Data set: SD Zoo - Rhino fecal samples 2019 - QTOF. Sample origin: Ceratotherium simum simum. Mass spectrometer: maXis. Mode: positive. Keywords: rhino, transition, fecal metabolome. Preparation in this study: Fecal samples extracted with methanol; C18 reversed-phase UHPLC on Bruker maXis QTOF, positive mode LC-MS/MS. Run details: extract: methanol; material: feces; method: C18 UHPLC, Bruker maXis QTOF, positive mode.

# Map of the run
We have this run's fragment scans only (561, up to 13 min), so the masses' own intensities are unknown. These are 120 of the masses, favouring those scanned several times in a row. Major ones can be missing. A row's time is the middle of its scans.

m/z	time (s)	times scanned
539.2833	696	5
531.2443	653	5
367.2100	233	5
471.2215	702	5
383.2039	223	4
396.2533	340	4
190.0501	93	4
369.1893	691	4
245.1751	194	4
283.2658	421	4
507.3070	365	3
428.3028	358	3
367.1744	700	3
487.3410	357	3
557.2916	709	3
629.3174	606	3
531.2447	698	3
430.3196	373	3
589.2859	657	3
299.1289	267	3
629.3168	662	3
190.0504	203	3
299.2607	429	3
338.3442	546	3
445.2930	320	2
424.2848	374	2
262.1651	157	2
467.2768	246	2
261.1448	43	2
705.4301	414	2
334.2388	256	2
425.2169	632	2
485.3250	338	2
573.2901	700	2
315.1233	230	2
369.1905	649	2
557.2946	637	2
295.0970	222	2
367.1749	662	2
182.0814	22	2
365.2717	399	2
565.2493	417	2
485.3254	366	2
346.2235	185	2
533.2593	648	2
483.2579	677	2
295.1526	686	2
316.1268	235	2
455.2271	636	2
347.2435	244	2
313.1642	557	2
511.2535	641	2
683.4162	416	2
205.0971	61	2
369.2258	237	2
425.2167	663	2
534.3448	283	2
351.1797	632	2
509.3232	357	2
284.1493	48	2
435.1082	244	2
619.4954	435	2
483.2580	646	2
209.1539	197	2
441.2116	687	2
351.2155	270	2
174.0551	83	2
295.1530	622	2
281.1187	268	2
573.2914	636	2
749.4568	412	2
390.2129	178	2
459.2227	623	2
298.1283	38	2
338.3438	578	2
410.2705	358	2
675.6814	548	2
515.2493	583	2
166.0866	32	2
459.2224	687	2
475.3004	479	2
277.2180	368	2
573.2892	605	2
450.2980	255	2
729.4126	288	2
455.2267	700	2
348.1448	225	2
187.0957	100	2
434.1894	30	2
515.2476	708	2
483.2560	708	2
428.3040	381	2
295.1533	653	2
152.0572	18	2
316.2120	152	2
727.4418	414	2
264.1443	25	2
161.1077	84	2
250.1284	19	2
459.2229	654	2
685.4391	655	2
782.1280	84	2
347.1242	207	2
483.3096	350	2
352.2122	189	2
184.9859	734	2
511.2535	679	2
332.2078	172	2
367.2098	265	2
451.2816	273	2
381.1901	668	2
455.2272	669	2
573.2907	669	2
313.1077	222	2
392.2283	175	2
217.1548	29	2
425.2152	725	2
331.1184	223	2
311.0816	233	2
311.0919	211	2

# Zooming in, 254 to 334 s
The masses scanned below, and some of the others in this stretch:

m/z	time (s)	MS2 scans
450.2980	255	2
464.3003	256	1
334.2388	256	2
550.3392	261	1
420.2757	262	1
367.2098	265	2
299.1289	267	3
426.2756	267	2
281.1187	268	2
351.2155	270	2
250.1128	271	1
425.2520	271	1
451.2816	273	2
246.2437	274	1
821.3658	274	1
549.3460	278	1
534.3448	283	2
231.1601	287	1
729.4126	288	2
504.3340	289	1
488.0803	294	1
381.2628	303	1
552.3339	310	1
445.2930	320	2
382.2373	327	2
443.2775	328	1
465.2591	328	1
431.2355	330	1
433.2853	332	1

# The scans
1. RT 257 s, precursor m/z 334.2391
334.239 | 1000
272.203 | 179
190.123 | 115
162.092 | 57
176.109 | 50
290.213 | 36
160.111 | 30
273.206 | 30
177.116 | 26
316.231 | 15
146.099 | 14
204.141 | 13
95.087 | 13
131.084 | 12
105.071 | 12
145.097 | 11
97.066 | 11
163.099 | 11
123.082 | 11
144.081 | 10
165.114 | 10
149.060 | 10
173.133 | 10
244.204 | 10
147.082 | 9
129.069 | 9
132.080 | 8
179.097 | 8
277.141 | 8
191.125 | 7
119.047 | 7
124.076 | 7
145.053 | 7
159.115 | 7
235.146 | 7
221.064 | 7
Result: C20H32NO3+; most likely C20H31NO3 as [M+H]+. No structure assigned.
Peak assignments: 95.087: C7H11+ | 97.066: C6H9O+ | 105.071: C8H9+ | 123.082: C8H11O+ | 124.076: C7H10NO+ | 144.081: C10H10N+ | 147.082: C10H11O+ | 149.060: C9H9O2+ | 162.092: C10H12NO+ | 173.133: C13H17+ | 176.109: C11H14NO+ | 177.116: C11H15NO+• | 190.123: C12H16NO+ | 204.141: C13H18NO+ | 272.203: C18H26NO+ (C2H6O2 lost) | 290.213: C18H28NO2+ (C2H4O lost) | 316.231: C20H30NO2+ (H2O lost) | 334.239: C20H32NO3+ (precursor)

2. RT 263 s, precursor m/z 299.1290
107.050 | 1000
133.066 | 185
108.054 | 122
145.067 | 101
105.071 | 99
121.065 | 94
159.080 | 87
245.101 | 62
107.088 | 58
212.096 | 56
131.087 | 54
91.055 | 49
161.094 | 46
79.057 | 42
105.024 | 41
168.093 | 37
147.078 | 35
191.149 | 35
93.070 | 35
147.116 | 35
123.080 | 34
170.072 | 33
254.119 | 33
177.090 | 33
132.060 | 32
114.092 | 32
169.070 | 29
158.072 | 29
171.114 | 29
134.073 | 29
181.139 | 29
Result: C18H18O4, [M+H]+: Enterolactone or an isomer (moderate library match). O=C1OCC(Cc2cccc(O)c2)C1Cc1cccc(O)c1.
Peak assignments: 91.055: C7H7+ | 105.071: C8H9+ | 107.050: C7H7O+ | 121.065: C8H9O+ | 133.066: C9H9O+ | 145.067: C10H9O+

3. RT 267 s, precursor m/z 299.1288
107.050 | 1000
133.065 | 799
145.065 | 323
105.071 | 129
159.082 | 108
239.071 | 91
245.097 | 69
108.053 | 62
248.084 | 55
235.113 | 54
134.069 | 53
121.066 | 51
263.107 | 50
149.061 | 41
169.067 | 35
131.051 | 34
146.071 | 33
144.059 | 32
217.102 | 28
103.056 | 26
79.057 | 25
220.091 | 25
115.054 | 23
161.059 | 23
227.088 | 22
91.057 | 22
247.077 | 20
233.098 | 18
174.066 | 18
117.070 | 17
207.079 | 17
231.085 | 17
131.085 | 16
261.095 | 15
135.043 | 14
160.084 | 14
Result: Formula C18H18O4, ion [M+H]+. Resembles Enterolactone (O=C1OCC(Cc2cccc(O)c2)C1Cc1cccc(O)c1) but not peak for peak; possibly an isomer.
Peak assignments: 105.071: C8H9+ | 107.050: C7H7O+ | 121.066: C8H9O+ | 131.051: C9H7O+ | 133.065: C9H9O+ | 145.065: C10H9O+ | 149.061: C9H9O2+ | 159.082: C11H11O+ | 217.102: C17H13+ | 233.098: C17H13O+ | 235.113: C17H15O+ (CH2O2 + H2O lost) | 245.097: C18H13O+ (3 H2O lost) | 263.107: C18H15O2+ (2 H2O lost)

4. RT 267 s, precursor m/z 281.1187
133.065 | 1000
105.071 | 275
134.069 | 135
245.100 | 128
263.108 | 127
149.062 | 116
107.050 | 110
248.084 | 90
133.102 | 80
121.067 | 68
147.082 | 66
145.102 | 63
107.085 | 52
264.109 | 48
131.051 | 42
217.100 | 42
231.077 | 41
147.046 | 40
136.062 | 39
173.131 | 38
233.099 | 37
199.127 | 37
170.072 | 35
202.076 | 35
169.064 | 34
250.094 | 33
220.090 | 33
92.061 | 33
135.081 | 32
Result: The ion is C18H17O3+. Class: Furanoid lignans.
Peak assignments: 105.071: C8H9+ | 107.050: C7H7O+ | 121.067: C8H9O+ | 131.051: C9H7O+ | 133.065: C9H9O+ | 133.102: C10H13+ | 145.102: C11H13+ | 147.082: C10H11O+ | 263.108: C18H15O2+ (H2O lost)

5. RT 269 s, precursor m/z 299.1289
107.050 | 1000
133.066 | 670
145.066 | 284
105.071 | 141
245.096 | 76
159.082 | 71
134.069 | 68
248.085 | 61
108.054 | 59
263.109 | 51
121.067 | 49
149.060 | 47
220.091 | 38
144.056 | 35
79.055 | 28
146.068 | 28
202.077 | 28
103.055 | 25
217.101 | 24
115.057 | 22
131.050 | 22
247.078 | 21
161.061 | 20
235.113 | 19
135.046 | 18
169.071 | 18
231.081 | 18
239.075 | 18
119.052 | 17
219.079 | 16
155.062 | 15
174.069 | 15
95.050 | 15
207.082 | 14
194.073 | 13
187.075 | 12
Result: Level 3: C18H18O4 | [M+H]+ | Enterolactone or isomer | O=C1OCC(Cc2cccc(O)c2)C1Cc1cccc(O)c1.
Peak assignments: 105.071: C8H9+ | 107.050: C7H7O+ | 121.067: C8H9O+ | 131.050: C9H7O+ | 133.066: C9H9O+ | 135.046: C8H7O2+ | 145.066: C10H9O+ | 149.060: C9H9O2+ | 159.082: C11H11O+ | 161.061: C10H9O2+ | 187.075: C12H11O2+ | 217.101: C17H13+ | 235.113: C17H15O+ (CH2O2 + H2O lost) | 245.096: C18H13O+ (3 H2O lost) | 263.109: C18H15O2+ (2 H2O lost)

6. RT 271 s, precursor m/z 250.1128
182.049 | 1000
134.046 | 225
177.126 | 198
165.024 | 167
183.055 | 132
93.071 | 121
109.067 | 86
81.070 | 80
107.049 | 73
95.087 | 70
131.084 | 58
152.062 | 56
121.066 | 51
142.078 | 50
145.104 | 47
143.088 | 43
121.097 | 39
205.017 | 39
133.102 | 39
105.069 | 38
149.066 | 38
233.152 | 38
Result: By mass alone: 95.087 C7H11+, 93.071 C7H9+, 81.070 C6H9+.

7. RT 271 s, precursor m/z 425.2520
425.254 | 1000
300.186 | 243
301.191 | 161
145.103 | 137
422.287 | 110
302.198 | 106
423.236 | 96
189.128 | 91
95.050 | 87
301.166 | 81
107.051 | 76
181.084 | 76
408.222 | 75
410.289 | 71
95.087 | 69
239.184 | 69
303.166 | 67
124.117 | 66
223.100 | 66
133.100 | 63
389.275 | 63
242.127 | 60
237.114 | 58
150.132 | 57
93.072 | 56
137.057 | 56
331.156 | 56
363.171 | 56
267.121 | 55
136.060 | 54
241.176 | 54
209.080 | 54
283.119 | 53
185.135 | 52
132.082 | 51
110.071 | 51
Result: Losses from the precursor: HCl to 389.275. By mass alone: 145.103 C11H13+, 132.082 C9H10N+, 107.051 C7H7O+, 95.050 C6H7O+.

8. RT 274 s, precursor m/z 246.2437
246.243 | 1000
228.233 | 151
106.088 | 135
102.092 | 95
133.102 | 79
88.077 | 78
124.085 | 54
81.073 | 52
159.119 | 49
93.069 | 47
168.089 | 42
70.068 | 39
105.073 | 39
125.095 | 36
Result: C14H32NO2+; most likely C14H31NO2 as [M+H]+. No structure assigned.
Peak assignments: 88.077: C4H10NO+ | 102.092: C5H12NO+ | 106.088: C4H12NO2+ | 228.233: C14H30NO+ (H2O lost) | 246.243: C14H32NO2+ (precursor)
Structure candidates, most likely first: 2-[decyl(2-hydroxyethyl)amino]ethanol, CCCCCCCCCCN(CCO)CCO as [M+H]+ 0.39 | Myristic acid, CCCCCCCCCCCCCC(=O)O as [M+NH4]+ 0.08 | other 0.53

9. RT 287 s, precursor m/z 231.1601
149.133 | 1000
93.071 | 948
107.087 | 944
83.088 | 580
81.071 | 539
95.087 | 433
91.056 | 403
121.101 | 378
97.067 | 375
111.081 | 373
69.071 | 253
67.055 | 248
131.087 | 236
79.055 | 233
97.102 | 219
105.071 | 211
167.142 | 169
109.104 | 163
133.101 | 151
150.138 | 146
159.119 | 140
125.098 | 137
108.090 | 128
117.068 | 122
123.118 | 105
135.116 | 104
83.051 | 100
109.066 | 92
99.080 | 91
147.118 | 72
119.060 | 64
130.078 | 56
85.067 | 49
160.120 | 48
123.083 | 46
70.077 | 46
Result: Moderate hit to Dodecanedioic acid, O=C(O)CCCCCCCCCCC(=O)O; C12H22O4 as [M+H]+. The formula is firmer than the structure. In shorthand, FA 12:1;O2. Chain, branch and double-bond positions are not determined.
Peak assignments: 67.055: C5H7+ | 69.071: C5H9+ | 79.055: C6H7+ | 81.071: C6H9+ | 83.051: C5H7O+ | 93.071: C7H9+ | 95.087: C7H11+ | 97.102: C7H13+ | 99.080: C6H11O+ | 107.087: C8H11+ | 111.081: C7H11O+ | 121.101: C9H13+ | 123.118: C9H15+ | 131.087: C10H11+ | 133.101: C10H13+ | 149.133: C11H17+

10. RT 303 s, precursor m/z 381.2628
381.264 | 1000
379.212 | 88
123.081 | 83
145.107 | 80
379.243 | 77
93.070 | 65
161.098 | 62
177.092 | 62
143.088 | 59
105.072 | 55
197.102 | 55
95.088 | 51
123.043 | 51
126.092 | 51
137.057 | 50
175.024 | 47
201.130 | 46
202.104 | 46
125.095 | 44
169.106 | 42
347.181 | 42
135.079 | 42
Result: Tentative composition C22H37O5+.

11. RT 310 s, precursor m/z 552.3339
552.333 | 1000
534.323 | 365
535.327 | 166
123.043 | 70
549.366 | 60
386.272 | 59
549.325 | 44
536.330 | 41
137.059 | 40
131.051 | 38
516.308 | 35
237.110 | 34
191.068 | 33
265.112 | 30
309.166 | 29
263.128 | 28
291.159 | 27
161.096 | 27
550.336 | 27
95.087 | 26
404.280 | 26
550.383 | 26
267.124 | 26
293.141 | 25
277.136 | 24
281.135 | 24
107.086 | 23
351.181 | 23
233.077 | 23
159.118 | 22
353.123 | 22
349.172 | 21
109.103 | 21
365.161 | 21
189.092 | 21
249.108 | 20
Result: Tentative composition C31H47NNaO6+. A better scan would help confirm this.
Peak assignments: 95.087: C7H11+ | 107.086: C8H11+ | 159.118: C12H15+ | 161.096: C9H14NaO+ | 189.092: C12H13O2+ | 191.068: C9H12NaO3+ | 237.110: C11H18NaO4+ | 267.124: C14H19O5+ | 281.135: C22H17+ | 291.159: C15H24NaO4+ | 293.141: C16H21O5+ | 386.272: C24H36NO3+ | 534.323: C31H45NNaO5+ (H2O lost) | 552.333: C31H47NNaO6+ (precursor)

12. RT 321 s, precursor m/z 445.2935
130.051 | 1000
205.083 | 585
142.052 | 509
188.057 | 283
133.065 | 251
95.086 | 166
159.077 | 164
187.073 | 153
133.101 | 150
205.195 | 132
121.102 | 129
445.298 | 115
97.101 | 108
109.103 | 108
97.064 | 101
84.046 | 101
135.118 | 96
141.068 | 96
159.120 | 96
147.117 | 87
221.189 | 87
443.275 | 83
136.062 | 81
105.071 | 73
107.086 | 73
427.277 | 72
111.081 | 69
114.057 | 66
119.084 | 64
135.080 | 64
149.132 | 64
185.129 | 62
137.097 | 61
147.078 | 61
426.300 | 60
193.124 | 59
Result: C22H41N2O7+; most likely C22H40N2O7 as [M+H]+. No structure assigned. Class: Carboxylic acids and derivatives.
Peak assignments: 95.086: C7H11+ | 97.101: C7H13+ | 105.071: C8H9+ | 107.086: C8H11+ | 109.103: C8H13+ | 111.081: C7H11O+ | 121.102: C9H13+ | 130.051: C5H8NO3+ | 133.065: C9H9O+ | 133.101: C10H13+ | 135.080: C9H11O+ | 135.118: C10H15+ | 136.062: C4H10NO4+ | 137.097: C9H13O+ | 147.078: C5H11N2O3+ | 147.117: C11H15+ | 159.077: C6H11N2O3+ | 185.129: C9H17N2O2+ | 187.073: C7H11N2O4+ | 188.057: C7H10NO5+ | 193.124: C12H17O2+ | 205.083: C7H13N2O5+ | 205.195: C15H25+ | 221.189: C10H25N2O3+ | 445.298: C22H41N2O7+ (precursor)

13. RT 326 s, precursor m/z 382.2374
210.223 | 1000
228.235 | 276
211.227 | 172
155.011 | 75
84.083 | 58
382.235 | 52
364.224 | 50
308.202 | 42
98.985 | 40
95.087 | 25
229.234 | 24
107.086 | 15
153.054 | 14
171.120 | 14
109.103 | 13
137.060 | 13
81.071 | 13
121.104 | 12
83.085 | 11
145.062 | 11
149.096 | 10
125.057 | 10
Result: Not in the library, but it fragments like LPE O-16:1 offset by -56.0626 = -C4H8. That gives C17H36NO6P ([M+H]+). Probably C4H8 fewer (shorter chain); the site is not known. The link is tentative.
Peak assignments: 81.071: C6H9+ | 83.085: C6H11+ | 95.087: C7H11+ | 98.985: H4O4P+ | 155.011: C3H8O5P+ | 210.223: C14H28N+ | 228.235: C14H30NO+ | 308.202: C14H31NO4P+ (C3H6O2 lost) | 364.224: C17H35NO5P+ (H2O lost) | 382.235: C17H37NO6P+ (precursor)

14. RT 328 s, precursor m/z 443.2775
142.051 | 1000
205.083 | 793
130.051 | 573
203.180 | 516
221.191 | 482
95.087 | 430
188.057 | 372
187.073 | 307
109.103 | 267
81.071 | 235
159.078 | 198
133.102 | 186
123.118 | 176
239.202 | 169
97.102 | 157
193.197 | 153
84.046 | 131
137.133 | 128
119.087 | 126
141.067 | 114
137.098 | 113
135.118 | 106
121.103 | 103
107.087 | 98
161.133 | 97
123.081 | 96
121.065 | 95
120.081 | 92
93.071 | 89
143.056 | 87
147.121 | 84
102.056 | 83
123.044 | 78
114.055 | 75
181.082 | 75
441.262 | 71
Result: C22H39N2O7+; most likely C22H38N2O7 as [M+H]+. No structure assigned. Class: Carboxylic acids and derivatives.
Peak assignments: 81.071: C6H9+ | 93.071: C7H9+ | 95.087: C7H11+ | 97.102: C7H13+ | 102.056: C4H8NO2+ | 107.087: C8H11+ | 109.103: C8H13+ | 114.055: C5H8NO2+ | 119.087: C9H11+ | 120.081: C8H10N+ | 121.065: C8H9O+ | 121.103: C9H13+ | 123.081: C8H11O+ | 123.118: C9H15+ | 130.051: C5H8NO3+ | 133.102: C10H13+ | 135.118: C10H15+ | 137.098: C9H13O+ | 137.133: C10H17+ | 141.067: C6H9N2O2+ | 142.051: C6H8NO3+ | 159.078: C6H11N2O3+ | 161.133: C12H17+ | 181.082: C5H13N2O5+ | 187.073: C7H11N2O4+ | 188.057: C7H10NO5+ | 193.197: C14H25+ | 203.180: C15H23+ | 205.083: C7H13N2O5+ | 221.191: C15H25O+ | 239.202: C15H27O2+

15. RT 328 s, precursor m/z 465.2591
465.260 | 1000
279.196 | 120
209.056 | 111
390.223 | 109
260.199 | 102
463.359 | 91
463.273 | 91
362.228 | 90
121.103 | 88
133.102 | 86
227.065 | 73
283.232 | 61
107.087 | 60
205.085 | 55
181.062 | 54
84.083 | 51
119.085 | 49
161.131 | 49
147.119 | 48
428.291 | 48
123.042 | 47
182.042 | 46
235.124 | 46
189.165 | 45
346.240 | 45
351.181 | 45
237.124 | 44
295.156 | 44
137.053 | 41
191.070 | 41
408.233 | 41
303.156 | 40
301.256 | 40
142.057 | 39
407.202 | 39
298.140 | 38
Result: Elutes with scan 14, and the two masses fit one molecule, C22H38N2O7, as [M+H]+ there and [M+Na]+ here. The ion is then C22H38N2NaO7+.
Peak assignments: 107.087: C8H11+ | 119.085: C9H11+ | 121.103: C9H13+ | 133.102: C10H13+ | 147.119: C11H15+ | 181.062: C8H9N2O3+ | 182.042: C6H9NNaO4+ | 189.165: C14H21+ | 191.070: C9H12NaO3+ | 227.065: C7H12N2NaO5+ | 260.199: C15H27NNaO+ | 283.232: C20H29N+• | 301.256: C21H33O+ | 465.260: C22H38N2NaO7+ (precursor)

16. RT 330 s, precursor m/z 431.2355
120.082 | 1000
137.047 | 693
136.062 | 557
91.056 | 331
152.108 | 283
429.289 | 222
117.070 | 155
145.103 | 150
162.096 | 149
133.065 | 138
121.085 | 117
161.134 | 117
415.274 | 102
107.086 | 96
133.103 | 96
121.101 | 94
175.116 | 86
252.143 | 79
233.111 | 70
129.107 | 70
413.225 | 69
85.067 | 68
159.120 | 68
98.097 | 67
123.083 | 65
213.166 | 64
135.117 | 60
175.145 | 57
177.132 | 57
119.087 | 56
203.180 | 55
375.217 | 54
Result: Tentative composition C27H31N2O3+. A better scan would help confirm this.

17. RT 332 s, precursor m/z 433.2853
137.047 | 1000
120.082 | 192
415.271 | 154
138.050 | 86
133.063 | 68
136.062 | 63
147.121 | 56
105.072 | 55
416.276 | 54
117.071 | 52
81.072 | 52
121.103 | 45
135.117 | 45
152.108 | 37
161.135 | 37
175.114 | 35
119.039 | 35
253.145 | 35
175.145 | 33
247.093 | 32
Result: By mass alone: 120.082 C8H10N+, 117.071 C9H9+. Often a marker: 120.082 (phenylalanine immonium); isomers are possible.

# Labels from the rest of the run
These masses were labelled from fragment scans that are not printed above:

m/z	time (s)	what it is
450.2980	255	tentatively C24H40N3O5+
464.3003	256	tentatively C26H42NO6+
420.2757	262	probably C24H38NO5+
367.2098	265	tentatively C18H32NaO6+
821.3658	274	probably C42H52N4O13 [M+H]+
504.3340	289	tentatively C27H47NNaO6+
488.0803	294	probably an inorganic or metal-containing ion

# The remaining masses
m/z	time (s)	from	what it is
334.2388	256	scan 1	probably C20H31NO3 [M+H]+
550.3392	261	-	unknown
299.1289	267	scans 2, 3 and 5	tentatively Enterolactone or an isomer, C18H18O4 [M+H]+
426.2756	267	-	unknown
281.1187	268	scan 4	C18H17O3+
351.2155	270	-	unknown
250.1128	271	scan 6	unknown
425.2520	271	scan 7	unknown
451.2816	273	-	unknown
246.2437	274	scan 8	probably C14H31NO2 [M+H]+
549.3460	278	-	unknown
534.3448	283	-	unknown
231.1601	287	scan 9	tentatively Dodecanedioic acid or an isomer, C12H22O4 [M+H]+
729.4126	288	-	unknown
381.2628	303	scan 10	tentatively C22H37O5+
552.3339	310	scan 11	tentatively C31H47NNaO6+
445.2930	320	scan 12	probably C22H40N2O7 [M+H]+
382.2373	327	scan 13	probably C17H36NO6P [M+H]+
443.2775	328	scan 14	probably C22H38N2O7 [M+H]+
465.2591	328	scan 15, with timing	probably [M+Na]+ of the molecule that gives 443.2775 (C22H38N2O7)
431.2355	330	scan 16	tentatively C27H31N2O3+
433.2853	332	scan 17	unknown

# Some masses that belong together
- At 328 s, 2 masses probably come from one molecule, C22H38N2O7: 443.2775 [M+H]+ and 465.2591 [M+Na]+.